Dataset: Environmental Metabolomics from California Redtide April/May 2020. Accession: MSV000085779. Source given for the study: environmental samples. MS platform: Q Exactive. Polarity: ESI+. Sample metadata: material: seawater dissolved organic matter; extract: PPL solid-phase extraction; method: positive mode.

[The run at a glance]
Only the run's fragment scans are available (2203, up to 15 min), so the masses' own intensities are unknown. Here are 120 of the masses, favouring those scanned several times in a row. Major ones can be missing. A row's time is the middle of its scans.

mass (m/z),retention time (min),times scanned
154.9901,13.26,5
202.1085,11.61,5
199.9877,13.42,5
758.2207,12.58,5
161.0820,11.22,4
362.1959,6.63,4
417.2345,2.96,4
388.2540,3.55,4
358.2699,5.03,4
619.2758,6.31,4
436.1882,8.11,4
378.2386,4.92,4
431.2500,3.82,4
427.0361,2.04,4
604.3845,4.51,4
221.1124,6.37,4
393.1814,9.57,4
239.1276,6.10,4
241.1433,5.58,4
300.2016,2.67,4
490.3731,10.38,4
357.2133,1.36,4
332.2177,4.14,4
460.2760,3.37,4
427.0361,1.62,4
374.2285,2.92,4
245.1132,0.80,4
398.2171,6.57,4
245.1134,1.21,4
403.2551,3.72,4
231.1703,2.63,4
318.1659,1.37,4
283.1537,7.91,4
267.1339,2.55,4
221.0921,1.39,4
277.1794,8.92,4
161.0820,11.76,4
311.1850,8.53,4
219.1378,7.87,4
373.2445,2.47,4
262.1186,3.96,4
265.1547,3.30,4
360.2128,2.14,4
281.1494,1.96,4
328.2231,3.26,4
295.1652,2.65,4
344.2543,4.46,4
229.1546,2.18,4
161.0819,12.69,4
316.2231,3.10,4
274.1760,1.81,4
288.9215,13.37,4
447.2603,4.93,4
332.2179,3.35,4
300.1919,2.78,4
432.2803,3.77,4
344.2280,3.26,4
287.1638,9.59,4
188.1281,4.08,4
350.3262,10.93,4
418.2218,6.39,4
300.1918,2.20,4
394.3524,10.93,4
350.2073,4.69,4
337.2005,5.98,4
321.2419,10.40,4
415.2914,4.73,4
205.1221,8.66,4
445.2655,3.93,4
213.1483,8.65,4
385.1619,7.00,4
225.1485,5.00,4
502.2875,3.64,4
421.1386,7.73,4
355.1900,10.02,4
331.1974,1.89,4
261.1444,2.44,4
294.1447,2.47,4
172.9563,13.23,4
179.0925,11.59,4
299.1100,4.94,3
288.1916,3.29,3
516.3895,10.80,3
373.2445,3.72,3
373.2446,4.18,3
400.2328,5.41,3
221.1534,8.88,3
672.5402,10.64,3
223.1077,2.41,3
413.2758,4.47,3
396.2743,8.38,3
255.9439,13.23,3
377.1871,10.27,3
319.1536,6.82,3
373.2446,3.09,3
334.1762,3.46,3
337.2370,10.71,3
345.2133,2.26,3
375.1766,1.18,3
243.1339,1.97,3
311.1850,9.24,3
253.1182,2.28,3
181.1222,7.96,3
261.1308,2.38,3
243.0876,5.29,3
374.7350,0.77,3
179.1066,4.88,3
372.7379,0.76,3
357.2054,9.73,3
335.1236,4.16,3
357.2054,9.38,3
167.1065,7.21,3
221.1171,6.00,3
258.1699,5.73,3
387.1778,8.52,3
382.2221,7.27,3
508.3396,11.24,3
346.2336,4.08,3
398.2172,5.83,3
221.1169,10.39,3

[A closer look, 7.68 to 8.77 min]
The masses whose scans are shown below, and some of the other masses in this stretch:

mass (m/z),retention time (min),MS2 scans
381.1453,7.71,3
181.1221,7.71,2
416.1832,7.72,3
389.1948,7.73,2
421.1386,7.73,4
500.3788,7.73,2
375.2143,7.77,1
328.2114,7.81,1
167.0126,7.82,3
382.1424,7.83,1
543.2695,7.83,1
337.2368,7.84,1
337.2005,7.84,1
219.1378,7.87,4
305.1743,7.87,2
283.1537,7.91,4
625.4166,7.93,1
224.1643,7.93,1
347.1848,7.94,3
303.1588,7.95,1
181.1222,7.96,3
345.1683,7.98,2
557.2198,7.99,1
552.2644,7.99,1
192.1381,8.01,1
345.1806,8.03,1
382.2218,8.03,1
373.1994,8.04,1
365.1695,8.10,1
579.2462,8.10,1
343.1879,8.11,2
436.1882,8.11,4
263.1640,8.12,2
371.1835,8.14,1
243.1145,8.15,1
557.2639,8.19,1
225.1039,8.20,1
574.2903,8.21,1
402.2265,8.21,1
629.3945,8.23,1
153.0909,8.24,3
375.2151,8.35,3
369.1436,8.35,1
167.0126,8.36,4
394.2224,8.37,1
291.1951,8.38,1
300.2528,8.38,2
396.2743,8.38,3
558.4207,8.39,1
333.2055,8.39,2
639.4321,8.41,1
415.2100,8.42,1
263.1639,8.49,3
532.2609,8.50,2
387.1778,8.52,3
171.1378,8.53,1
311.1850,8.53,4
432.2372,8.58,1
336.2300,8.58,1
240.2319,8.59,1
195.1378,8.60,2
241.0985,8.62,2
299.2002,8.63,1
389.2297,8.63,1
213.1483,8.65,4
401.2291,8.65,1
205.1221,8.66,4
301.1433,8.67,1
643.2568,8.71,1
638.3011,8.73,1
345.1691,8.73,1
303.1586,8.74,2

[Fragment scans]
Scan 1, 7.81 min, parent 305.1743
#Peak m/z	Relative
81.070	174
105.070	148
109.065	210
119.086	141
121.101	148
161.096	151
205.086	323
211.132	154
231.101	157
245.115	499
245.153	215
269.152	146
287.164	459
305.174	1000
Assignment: Ion formula C18H25O4+; adduct and structure open. Confidence 0.99.
Annotated peaks:
- 81.070: C6H9+
- 105.070: C8H9+
- 109.065: C7H9O+ loss of C11H16O3
- 119.086: C9H11+ loss of C9H14O4
- 121.101: C9H13+ loss of C9H12O4
- 161.096: C11H13O+ loss of C7H12O3
- 205.086: C12H13O3+ loss of C6H12O
- 231.101: C14H15O3+ loss of C4H10O
- 287.164: C18H23O3+ loss of H2O
- 305.174: C18H25O4+ (precursor)

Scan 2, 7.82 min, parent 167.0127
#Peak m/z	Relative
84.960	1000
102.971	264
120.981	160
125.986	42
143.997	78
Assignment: Reads as inorganic or metal-containing ion. Confidence 0.80.

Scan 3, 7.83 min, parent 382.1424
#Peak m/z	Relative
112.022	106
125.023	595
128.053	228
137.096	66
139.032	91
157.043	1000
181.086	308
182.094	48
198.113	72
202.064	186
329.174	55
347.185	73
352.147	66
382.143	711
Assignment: Tentatively CCCC(NC(=O)C1(C)CSC(C(C)=NO)=N1)c1cc(OC)cc(=O)o1 or a related isomer (C17H23N3O5S, [M+H]+). Confidence 0.52.
Annotated peaks:
- 112.022: C5H6NS+
- 125.023: C6H5O3+
- 128.053: C6H10NS+
- 137.096: C9H13O+
- 139.032: C6H7N2S+
- 157.043: C6H9N2OS+
- 181.086: C10H13O3+
- 198.113: C10H16NO3+ loss of C7H8N2O2S
- 382.143: C17H24N3O5S+ (precursor)
Structure candidates for C17H23N3O5S [M+H]+, most likely first:
- CCCC(NC(=O)C1(C)CSC(C(C)=NO)=N1)c1cc(OC)cc(=O)o1, p=0.37
- CCCC(NC(=O)C1CSC(C(C)=NOC)=N1)c1cc(OC)cc(=O)o1, p=0.03
- other, p=0.60

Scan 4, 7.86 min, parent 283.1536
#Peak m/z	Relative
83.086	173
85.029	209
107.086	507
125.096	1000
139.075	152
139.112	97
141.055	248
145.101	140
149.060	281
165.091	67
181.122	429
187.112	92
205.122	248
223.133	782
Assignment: Ion C15H23O5+, likely [M+H]+ of C15H22O5; structure open. Confidence 0.89.
Annotated peaks:
- 83.086: C6H11+
- 85.029: C4H5O2+ loss of C11H18O3
- 107.086: C8H11+ loss of C7H12O5
- 125.096: C8H13O+ loss of C7H10O4
- 139.075: C8H11O2+ loss of C7H12O3
- 139.112: C9H15O+ loss of C6H8O4
- 141.055: C7H9O3+ loss of C8H14O2
- 145.101: C11H13+ loss of C4H10O5
- 149.060: C9H9O2+ loss of C6H14O3
- 165.091: C10H13O2+ loss of C5H10O3
- 181.122: C11H17O2+ loss of C4H6O3
- 187.112: C13H15O+
- 205.122: C13H17O2+ loss of C2H6O3
- 223.133: C13H19O3+ loss of C2H4O2

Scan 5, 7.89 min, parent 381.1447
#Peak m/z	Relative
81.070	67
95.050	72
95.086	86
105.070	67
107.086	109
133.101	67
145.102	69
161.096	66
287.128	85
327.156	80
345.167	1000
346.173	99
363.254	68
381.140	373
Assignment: By mass alone: 145.102 C11H13+, 133.101 C10H13+, 107.086 C8H11+, 105.070 C8H9+, 95.086 C7H11+, 81.070 C6H9+.

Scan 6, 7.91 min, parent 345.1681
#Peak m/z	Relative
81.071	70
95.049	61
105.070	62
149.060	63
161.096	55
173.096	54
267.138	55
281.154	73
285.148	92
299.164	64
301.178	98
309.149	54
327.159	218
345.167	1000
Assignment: Precursor loses H2O to 327.159, CO2 to 301.178, CH2O2 to 299.164, C2H4O2 to 285.148. By mass alone: 105.070 C8H9+, 95.049 C6H7O+, 81.071 C6H9+.

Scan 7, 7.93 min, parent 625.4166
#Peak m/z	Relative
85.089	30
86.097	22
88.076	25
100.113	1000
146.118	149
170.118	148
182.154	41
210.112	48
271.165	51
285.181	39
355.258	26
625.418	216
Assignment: Best ion formula, uncertain: C32H57N4O8+. Confidence 0.72.
Annotated peaks:
- 100.113: C6H14N+
- 146.118: C7H16NO2+
- 170.118: C9H16NO2+
- 182.154: C11H20NO+
- 210.112: C11H16NO3+
- 271.165: C13H23N2O4+
- 625.418: C32H57N4O8+ (precursor)

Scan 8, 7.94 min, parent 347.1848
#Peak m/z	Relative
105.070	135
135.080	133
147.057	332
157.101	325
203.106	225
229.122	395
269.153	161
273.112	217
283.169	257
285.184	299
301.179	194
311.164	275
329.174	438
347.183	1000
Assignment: Precursor loses H2O to 329.174, 2 H2O to 311.164, CH2O2 to 301.179, CH2O2 + H2O to 283.169. By mass alone: 157.101 C12H13+, 135.080 C9H11O+, 105.070 C8H9+.

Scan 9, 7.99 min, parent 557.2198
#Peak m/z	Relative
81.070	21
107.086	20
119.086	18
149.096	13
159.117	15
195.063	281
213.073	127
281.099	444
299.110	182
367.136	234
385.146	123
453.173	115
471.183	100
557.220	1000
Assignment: [M+Na]+ of C24H38O13, probably CC(O)CC(=O)OC(C)CC(=O)OC(C)CC(=O)OC(C)CC(=O)OC(C)CC(=O)OC(C)CC(=O)O. Confidence 0.79. Class: Carboxylic acids and derivatives.
Annotated peaks:
- 81.070: C6H9+
- 107.086: C8H11+
- 119.086: C9H11+
- 195.063: C8H12NaO4+
- 213.073: C8H14NaO5+
- 281.099: C12H18NaO6+
- 299.110: C12H20NaO7+
- 367.136: C16H24NaO8+ loss of C8H14O5
- 385.146: C16H26NaO9+ loss of C8H12O4
- 453.173: C20H30NaO10+ loss of C4H8O3
- 471.183: C20H32NaO11+ loss of C4H6O2
- 557.220: C24H38NaO13+ (precursor)
Structure candidates for C24H38O13 [M+Na]+, most likely first:
- CC(O)CC(=O)OC(C)CC(=O)OC(C)CC(=O)OC(C)CC(=O)OC(C)CC(=O)OC(C)CC(=O)O, p=0.79
- other, p=0.21

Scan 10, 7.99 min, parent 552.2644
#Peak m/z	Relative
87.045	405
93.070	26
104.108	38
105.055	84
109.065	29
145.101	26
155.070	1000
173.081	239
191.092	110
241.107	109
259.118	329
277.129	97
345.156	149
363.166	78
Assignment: Appears at about the same time as scan 9, and together they fit one molecule, C24H38O13, as [M+Na]+ there and [M+NH4]+ here. [M+NH4]+ of C24H38O13, probably CC(O)CC(=O)OC(C)CC(=O)OC(C)CC(=O)OC(C)CC(=O)OC(C)CC(=O)OC(C)CC(=O)O. Confidence 0.76. Class: Carboxylic acids and derivatives.
Annotated peaks:
- 87.045: C4H7O2+
- 105.055: C4H9O3+
- 155.070: C8H11O3+
- 173.081: C8H13O4+
- 191.092: C8H15O5+
- 241.107: C12H17O5+
- 259.118: C12H19O6+
- 277.129: C12H21O7+
- 345.156: C16H25O8+
- 363.166: C16H27O9+ loss of C8H15NO4
Structure candidates for C24H38O13 [M+NH4]+, most likely first:
- CC(O)CC(=O)OC(C)CC(=O)OC(C)CC(=O)OC(C)CC(=O)OC(C)CC(=O)OC(C)CC(=O)O, p=0.76
- other, p=0.24

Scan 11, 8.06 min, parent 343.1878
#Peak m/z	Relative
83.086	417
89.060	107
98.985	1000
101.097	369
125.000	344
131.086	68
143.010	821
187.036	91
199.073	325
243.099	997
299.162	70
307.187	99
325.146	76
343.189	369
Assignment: [M+H]+ of C14H31O7P; best candidate, uncertain: bis(2-butoxyethyl) 2-hydroxyethyl phosphate, CCCCOCCOP(=O)(OCCO)OCCOCCCC. Confidence 0.61. Class: Organic phosphoric acids and derivatives.
Annotated peaks:
- 83.086: C6H11+
- 89.060: C4H9O2+
- 98.985: H4O4P+
- 101.097: C6H13O+
- 125.000: C2H6O4P+
- 131.086: C10H11+
- 143.010: C2H8O5P+
- 187.036: C4H12O6P+ loss of C10H20O
- 199.073: C6H16O5P+ loss of C8H16O2
- 243.099: C8H20O6P+ loss of C6H12O
- 299.162: C12H28O6P+ loss of C2H4O
- 343.189: C14H32O7P+ (precursor)
Structure candidates for C14H31O7P [M+H]+, most likely first:
- bis(2-butoxyethyl) 2-hydroxyethyl phosphate, CCCCOCCOP(=O)(OCCO)OCCOCCCC, p=0.61
- CCCCOCCOCCOP(=O)(O)OCCOCCCC (in silico), p=0.05
- other, p=0.34

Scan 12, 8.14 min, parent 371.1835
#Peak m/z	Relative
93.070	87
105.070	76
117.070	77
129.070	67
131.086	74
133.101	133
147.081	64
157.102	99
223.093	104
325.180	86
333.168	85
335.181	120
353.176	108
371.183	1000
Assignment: Best ion formula, uncertain: C20H28NaO5+. Confidence 0.75.
Annotated peaks:
- 93.070: C7H9+
- 105.070: C8H9+
- 117.070: C9H9+
- 129.070: C10H9+
- 131.086: C10H11+
- 133.101: C10H13+
- 147.081: C10H11O+
- 157.102: C12H13+
- 333.168: C17H26NaO5+ loss of C3H2
- 371.183: C20H28NaO5+ (precursor)

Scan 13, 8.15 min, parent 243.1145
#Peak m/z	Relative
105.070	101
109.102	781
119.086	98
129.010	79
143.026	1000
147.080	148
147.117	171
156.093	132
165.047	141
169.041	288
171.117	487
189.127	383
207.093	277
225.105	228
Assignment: Ion C13H20ClO2+, likely [M+H]+ of C13H19ClO2; structure open. Confidence 0.87.
Annotated peaks:
- 105.070: C8H9+ loss of C5H11ClO2
- 109.102: C8H13+ loss of C5H7ClO2
- 119.086: C9H11+ loss of C4H9ClO2
- 129.010: C6H6ClO+ loss of C7H14O
- 143.026: C7H8ClO+ loss of C6H12O
- 147.080: C10H11O+
- 147.117: C11H15+ loss of C2H5ClO2
- 165.047: C10H10Cl+
- 169.041: C9H10ClO+ loss of C4H10O
- 171.117: C13H15+
- 189.127: C13H17O+
- 207.093: C13H16Cl+ loss of 2 H2O
- 225.105: C13H18ClO+ loss of H2O

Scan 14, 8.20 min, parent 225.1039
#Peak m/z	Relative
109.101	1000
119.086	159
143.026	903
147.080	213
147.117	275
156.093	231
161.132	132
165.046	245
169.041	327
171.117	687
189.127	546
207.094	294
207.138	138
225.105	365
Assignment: Comes out with scan 13, and together they fit one molecule, C13H19ClO2, as [M+H]+ there and [M+H-H2O]+ here. That would make the ion C13H18ClO+.
Annotated peaks:
- 109.101: C8H13+ loss of C5H5ClO
- 119.086: C9H11+ loss of C4H7ClO
- 143.026: C7H8ClO+ loss of C6H10
- 147.080: C10H11O+ loss of C3H7Cl
- 147.117: C11H15+ loss of C2H3ClO
- 161.132: C12H17+ loss of CHClO
- 165.046: C10H10Cl+ loss of C3H8O
- 169.041: C9H10ClO+ loss of C4H8
- 171.117: C13H15+
- 189.127: C13H17O+ loss of HCl
- 207.094: C13H16Cl+ loss of H2O
- 225.105: C13H18ClO+ (precursor)

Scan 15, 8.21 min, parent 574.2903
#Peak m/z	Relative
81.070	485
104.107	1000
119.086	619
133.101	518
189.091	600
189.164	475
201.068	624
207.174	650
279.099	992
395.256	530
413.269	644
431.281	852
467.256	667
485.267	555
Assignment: Candidate ion formulas, none certain: C29H46NNaO7P+ 0.10. By mass alone: 133.101 C10H13+, 119.086 C9H11+, 104.107 C5H14NO+, 81.070 C6H9+.

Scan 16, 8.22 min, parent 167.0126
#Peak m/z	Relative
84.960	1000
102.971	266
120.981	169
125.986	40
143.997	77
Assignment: Reads as inorganic or metal-containing ion. Confidence 0.80.

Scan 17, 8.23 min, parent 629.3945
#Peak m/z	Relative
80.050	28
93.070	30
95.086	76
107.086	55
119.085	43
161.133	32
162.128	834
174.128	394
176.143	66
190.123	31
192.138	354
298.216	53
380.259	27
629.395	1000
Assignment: Candidate ion formulas, none certain: C39H53N2O5+ 0.45. By mass alone: 174.128 C12H16N+, 162.128 C11H16N+, 119.085 C9H11+, 107.086 C8H11+, 95.086 C7H11+.

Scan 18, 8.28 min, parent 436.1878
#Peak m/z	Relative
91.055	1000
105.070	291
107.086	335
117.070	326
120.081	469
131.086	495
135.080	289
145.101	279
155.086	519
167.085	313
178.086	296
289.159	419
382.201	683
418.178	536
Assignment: Candidate ion formulas, none certain: C23H31ClNO5+ 0.21. Precursor loses H2O to 418.178. By mass alone: 155.086 C12H11+, 145.101 C11H13+, 135.080 C9H11O+, 131.086 C10H11+, 120.081 C8H10N+, 117.070 C9H9+, 107.086 C8H11+, 105.070 C8H9+, 91.055 C7H7+.

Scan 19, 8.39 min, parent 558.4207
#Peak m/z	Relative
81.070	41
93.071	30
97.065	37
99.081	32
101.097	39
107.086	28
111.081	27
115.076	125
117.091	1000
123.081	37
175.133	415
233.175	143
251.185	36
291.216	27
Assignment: [M+NH4]+ of C27H56O10; best candidate, uncertain: PPG (9), CC(O)COC(C)COC(C)COC(C)COC(C)COC(C)COC(C)COC(C)COC(C)CO. Confidence 0.66. Class: Organooxygen compounds.
Annotated peaks:
- 81.070: C6H9+
- 115.076: C6H11O2+
- 117.091: C6H13O2+
- 175.133: C9H19O3+
- 233.175: C12H25O4+
Structure candidates for C27H56O10 [M+NH4]+, most likely first:
- PPG (9), CC(O)COC(C)COC(C)COC(C)COC(C)COC(C)COC(C)COC(C)COC(C)CO, p=0.66
- other, p=0.34

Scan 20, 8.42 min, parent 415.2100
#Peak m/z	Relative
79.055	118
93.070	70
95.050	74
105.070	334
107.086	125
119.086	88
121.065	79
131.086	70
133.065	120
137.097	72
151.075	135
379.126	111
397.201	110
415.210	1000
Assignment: Best ion formula, uncertain: C24H31O6+. Confidence 0.87.
Annotated peaks:
- 79.055: C6H7+
- 93.070: C7H9+
- 95.050: C6H7O+
- 105.070: C8H9+
- 107.086: C8H11+
- 119.086: C9H11+
- 121.065: C8H9O+
- 131.086: C10H11+
- 133.065: C9H9O+
- 137.097: C9H13O+
- 151.075: C9H11O2+
- 397.201: C24H29O5+ loss of H2O
- 415.210: C24H31O6+ (precursor)
Structure candidates for C24H30O6 [M+H]+, most likely first:
- Eplerenone, COC(=O)C1CC2=CC(=O)CCC2(C)C23OC2CC2(C)C(CCC24CCC(=O)O4)C13, p=0.21
- other, p=0.79

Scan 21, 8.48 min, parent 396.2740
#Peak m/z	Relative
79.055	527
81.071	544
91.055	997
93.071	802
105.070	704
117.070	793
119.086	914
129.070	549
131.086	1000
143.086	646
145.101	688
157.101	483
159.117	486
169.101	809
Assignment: Ion C22H38NO5+, likely [M+NH4]+ of C22H34O5; structure open. Confidence 0.90.
Annotated peaks:
- 79.055: C6H7+
- 81.071: C6H9+
- 91.055: C7H7+
- 93.071: C7H9+
- 105.070: C8H9+
- 117.070: C9H9+
- 119.086: C9H11+
- 129.070: C10H9+
- 131.086: C10H11+
- 143.086: C11H11+
- 145.101: C11H13+
- 157.101: C12H13+
- 159.117: C12H15+
- 169.101: C13H13+

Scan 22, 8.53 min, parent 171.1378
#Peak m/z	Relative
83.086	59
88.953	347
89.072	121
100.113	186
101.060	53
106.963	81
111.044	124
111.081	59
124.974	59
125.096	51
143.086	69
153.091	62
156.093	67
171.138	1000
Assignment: Ion C10H19O2+, likely [M+H]+ of C10H18O2; structure open.

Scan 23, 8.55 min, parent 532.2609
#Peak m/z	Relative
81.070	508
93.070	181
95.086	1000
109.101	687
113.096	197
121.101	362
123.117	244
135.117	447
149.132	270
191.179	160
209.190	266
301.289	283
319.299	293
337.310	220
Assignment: By mass alone: 149.132 C11H17+, 135.117 C10H15+, 123.117 C9H15+, 121.101 C9H13+, 113.096 C7H13O+, 109.101 C8H13+, 95.086 C7H11+, 93.070 C7H9+, 81.070 C6H9+.

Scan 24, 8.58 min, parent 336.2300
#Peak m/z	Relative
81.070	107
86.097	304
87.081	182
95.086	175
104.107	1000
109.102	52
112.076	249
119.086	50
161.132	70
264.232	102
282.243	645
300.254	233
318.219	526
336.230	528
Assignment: Precursor loses H2O to 318.219, HCl to 300.254. By mass alone: 161.132 C12H17+, 119.086 C9H11+, 112.076 C6H10NO+, 109.102 C8H13+, 104.107 C5H14NO+, 95.086 C7H11+, 87.081 C5H11O+, 86.097 C5H12N+, 81.070 C6H9+.

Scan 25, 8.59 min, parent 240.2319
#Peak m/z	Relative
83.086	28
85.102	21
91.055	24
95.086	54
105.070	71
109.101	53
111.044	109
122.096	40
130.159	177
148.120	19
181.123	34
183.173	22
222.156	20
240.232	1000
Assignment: Ion C15H30NO+, likely [M+H]+ of C15H29NO; structure open. Confidence 0.74.
Annotated peaks:
- 83.086: C6H11+ loss of C9H19NO
- 85.102: C6H13+ loss of C9H17NO
- 91.055: C7H7+
- 95.086: C7H11+ loss of C8H19NO
- 105.070: C8H9+
- 109.101: C8H13+ loss of C7H17NO
- 122.096: C8H12N+
- 130.159: C8H20N+ loss of C7H10O
- 240.232: C15H30NO+ (precursor)

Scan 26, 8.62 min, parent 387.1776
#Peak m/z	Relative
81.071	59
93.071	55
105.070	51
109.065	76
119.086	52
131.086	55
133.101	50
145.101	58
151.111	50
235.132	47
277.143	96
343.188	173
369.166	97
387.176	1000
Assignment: Precursor loses CO2 to 343.188. By mass alone: 145.101 C11H13+, 133.101 C10H13+, 131.086 C10H11+, 119.086 C9H11+, 109.065 C7H9O+, 105.070 C8H9+, 81.071 C6H9+.

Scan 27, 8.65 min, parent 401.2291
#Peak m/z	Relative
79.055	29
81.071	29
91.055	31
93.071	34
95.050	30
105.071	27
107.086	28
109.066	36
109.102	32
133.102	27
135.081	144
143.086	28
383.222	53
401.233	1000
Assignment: By mass alone: 143.086 C11H11+, 135.081 C9H11O+, 133.102 C10H13+, 105.071 C8H9+, 91.055 C7H7+.

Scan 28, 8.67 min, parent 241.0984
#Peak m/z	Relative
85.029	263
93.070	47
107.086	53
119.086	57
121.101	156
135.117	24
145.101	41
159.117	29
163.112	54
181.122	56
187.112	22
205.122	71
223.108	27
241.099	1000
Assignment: Candidate ion formulas, none certain: C12H18O3P+ 0.42; C13H18ClO2+ 0.24. Precursor loses HCl to 205.122. By mass alone: 163.112 C11H15O+, 159.117 C12H15+, 145.101 C11H13+, 135.117 C10H15+, 121.101 C9H13+, 119.086 C9H11+, 107.086 C8H11+, 93.070 C7H9+, 85.029 C4H5O2+.

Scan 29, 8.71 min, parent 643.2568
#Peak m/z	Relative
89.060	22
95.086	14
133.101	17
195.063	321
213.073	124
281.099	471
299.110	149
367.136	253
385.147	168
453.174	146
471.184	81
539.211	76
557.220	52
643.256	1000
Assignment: [M+Na]+ of C28H44O15, probably CC(O)CC(=O)OC(C)CC(=O)OC(C)CC(=O)OC(C)CC(=O)OC(C)CC(=O)OC(C)CC(=O)OC(C)CC(=O)O. Confidence 0.79. Class: Carboxylic acids and derivatives.
Annotated peaks:
- 89.060: C4H9O2+
- 195.063: C8H12NaO4+
- 213.073: C8H14NaO5+
- 281.099: C12H18NaO6+
- 299.110: C12H20NaO7+
- 367.136: C16H24NaO8+
- 385.147: C16H26NaO9+
- 453.174: C20H30NaO10+ loss of C8H14O5
- 471.184: C20H32NaO11+ loss of C8H12O4
- 557.220: C24H38NaO13+ loss of C4H6O2
- 643.256: C28H44NaO15+ (precursor)
Structure candidates for C28H44O15 [M+Na]+, most likely first:
- CC(O)CC(=O)OC(C)CC(=O)OC(C)CC(=O)OC(C)CC(=O)OC(C)CC(=O)OC(C)CC(=O)OC(C)CC(=O)O, p=0.79
- other, p=0.21

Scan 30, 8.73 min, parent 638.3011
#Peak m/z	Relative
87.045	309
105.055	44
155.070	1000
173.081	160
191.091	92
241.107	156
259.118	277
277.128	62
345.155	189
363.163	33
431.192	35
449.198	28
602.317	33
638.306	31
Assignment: Comes out with scan 29, and the two masses fit one molecule, C28H44O15, as [M+Na]+ there and [M+NH4]+ here. [M+NH4]+ of C28H44O15, probably CC(O)CC(=O)OC(C)CC(=O)OC(C)CC(=O)OC(C)CC(=O)OC(C)CC(=O)OC(C)CC(=O)OC(C)CC(=O)O. Confidence 0.75. Class: Carboxylic acids and derivatives.
Annotated peaks:
- 87.045: C4H7O2+
- 105.055: C4H9O3+
- 155.070: C8H11O3+
- 173.081: C8H13O4+
- 191.091: C8H15O5+
- 241.107: C12H17O5+
- 259.118: C12H19O6+
- 277.128: C12H21O7+
- 345.155: C16H25O8+
- 638.306: C28H48NO15+ (precursor)
Structure candidates for C28H44O15 [M+NH4]+, most likely first:
- CC(O)CC(=O)OC(C)CC(=O)OC(C)CC(=O)OC(C)CC(=O)OC(C)CC(=O)OC(C)CC(=O)OC(C)CC(=O)O, p=0.75
- other, p=0.25

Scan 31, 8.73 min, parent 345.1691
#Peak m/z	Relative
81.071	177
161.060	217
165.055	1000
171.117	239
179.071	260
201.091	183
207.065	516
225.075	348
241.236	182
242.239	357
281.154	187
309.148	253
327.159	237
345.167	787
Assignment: Precursor loses H2O to 327.159, 2 H2O to 309.148, CH2O2 + H2O to 281.154. By mass alone: 171.117 C13H15+, 81.071 C6H9+.

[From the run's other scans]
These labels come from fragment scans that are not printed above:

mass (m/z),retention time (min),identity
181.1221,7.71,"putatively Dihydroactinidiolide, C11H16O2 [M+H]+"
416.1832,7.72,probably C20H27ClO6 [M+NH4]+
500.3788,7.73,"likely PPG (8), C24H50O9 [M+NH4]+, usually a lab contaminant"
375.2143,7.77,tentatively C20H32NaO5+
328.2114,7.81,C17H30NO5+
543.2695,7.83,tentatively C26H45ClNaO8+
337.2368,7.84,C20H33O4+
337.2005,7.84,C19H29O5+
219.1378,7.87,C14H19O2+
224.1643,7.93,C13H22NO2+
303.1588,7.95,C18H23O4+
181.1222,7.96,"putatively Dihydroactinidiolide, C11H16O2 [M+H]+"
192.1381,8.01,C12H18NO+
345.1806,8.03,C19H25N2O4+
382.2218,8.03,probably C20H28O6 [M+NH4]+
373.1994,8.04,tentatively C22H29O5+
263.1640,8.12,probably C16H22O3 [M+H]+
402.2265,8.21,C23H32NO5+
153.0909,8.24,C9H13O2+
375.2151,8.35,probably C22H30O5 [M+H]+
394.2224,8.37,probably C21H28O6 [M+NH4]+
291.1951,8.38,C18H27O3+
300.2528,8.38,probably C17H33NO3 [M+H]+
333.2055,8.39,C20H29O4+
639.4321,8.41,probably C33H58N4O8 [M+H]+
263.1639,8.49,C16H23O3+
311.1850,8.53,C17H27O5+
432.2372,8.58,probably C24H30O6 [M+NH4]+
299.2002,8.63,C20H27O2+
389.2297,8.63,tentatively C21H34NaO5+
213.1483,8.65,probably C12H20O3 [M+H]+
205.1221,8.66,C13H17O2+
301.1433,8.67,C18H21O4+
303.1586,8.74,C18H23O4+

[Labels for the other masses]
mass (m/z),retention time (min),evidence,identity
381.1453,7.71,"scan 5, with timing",probably [M+H-H2O]+ of the molecule that gives 416.1832 (C20H27ClO6)
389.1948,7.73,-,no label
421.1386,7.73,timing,probably [M+Na]+ of the molecule that gives 416.1832 (C20H27ClO6)
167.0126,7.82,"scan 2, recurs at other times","probably an inorganic or metal-containing ion (perhaps background, or a peak's tail)"
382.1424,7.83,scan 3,"tentatively CCCC(NC(=O)C1(C)CSC(C(C)=NO)=N1)c1cc(OC)cc(=O)o1 or an isomer, C17H23N3O5S [M+H]+"
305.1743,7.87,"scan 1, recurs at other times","C18H25O4+ (perhaps background, or a peak's tail)"
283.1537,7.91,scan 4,probably C15H22O5 [M+H]+
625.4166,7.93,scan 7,tentatively C32H57N4O8+
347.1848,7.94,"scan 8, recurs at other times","no label (perhaps background, or a peak's tail)"
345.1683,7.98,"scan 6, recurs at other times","no label (perhaps background, or a peak's tail)"
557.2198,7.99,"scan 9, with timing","probably [M+Na]+ of the molecule that gives 552.2644 (C24H38O13), usually a lab contaminant"
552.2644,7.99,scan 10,"likely CC(O)CC(=O)OC(C)CC(=O)OC(C)CC(=O)OC(C)CC(=O)OC(C)CC(=O)OC(C)CC(=O)O, C24H38O13 [M+NH4]+, usually a lab contaminant"
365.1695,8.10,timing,"probably [M+Na]+ of the molecule that gives 343.1879 (tentatively bis(2-butoxyethyl) 2-hydroxyethyl phosphate), usually a lab contaminant"
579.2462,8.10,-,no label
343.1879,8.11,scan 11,"tentatively bis(2-butoxyethyl) 2-hydroxyethyl phosphate, C14H31O7P [M+H]+, usually a lab contaminant"
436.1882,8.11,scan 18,no label
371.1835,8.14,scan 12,tentatively C20H28NaO5+
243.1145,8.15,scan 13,probably C13H19ClO2 [M+H]+
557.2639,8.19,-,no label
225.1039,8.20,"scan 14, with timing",probably [M+H-H2O]+ of the molecule that gives 243.1145 (C13H19ClO2)
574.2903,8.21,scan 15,no label
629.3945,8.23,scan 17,no label
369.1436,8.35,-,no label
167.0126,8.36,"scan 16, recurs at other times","probably an inorganic or metal-containing ion (perhaps background, or a peak's tail)"
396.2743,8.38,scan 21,probably C22H34O5 [M+NH4]+
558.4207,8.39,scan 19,"tentatively PPG (9), C27H56O10 [M+NH4]+, usually a lab contaminant"
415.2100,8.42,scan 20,tentatively C24H31O6+
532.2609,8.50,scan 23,no label
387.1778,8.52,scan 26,no label
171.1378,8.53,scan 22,probably C10H18O2 [M+H]+
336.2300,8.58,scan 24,no label
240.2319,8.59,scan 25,probably C15H29NO [M+H]+
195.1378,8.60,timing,probably [M+H-H2O]+ of the molecule that gives 213.1483 (C12H20O3)
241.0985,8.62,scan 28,no label
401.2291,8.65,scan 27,no label
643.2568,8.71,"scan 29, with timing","probably [M+Na]+ of the molecule that gives 638.3011 (C28H44O15), usually a lab contaminant"
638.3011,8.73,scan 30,"likely CC(O)CC(=O)OC(C)CC(=O)OC(C)CC(=O)OC(C)CC(=O)OC(C)CC(=O)OC(C)CC(=O)OC(C)CC(=O)O, C28H44O15 [M+NH4]+, usually a lab contaminant"
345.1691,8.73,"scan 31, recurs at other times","no label (perhaps background, or a peak's tail)"

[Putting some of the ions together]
- At 7.72 min, 3 masses probably come from one molecule, C20H27ClO6: 416.1832 [M+NH4]+, 421.1386 [M+Na]+ and 381.1453 [M+H-H2O]+.
- At 7.99 min, 2 masses probably come from one molecule, likely CC(O)CC(=O)OC(C)CC(=O)OC(C)CC(=O)OC(C)CC(=O)OC(C)CC(=O)OC(C)CC(=O)O (C24H38O13), usually a lab contaminant: 552.2644 [M+NH4]+ and 557.2198 [M+Na]+.
- At 8.11 min, 2 masses probably come from one molecule, tentatively bis(2-butoxyethyl) 2-hydroxyethyl phosphate (C14H31O7P), usually a lab contaminant: 343.1879 [M+H]+ and 365.1695 [M+Na]+.
- At 8.15 min, 2 masses probably come from one molecule, C13H19ClO2: 243.1145 [M+H]+ and 225.1039 [M+H-H2O]+.
- At 8.65 min, 2 masses probably come from one molecule, C12H20O3: 213.1483 [M+H]+ and 195.1378 [M+H-H2O]+.
- At 8.73 min, 2 masses probably come from one molecule, likely CC(O)CC(=O)OC(C)CC(=O)OC(C)CC(=O)OC(C)CC(=O)OC(C)CC(=O)OC(C)CC(=O)OC(C)CC(=O)O (C28H44O15), usually a lab contaminant: 638.3011 [M+NH4]+ and 643.2568 [M+Na]+.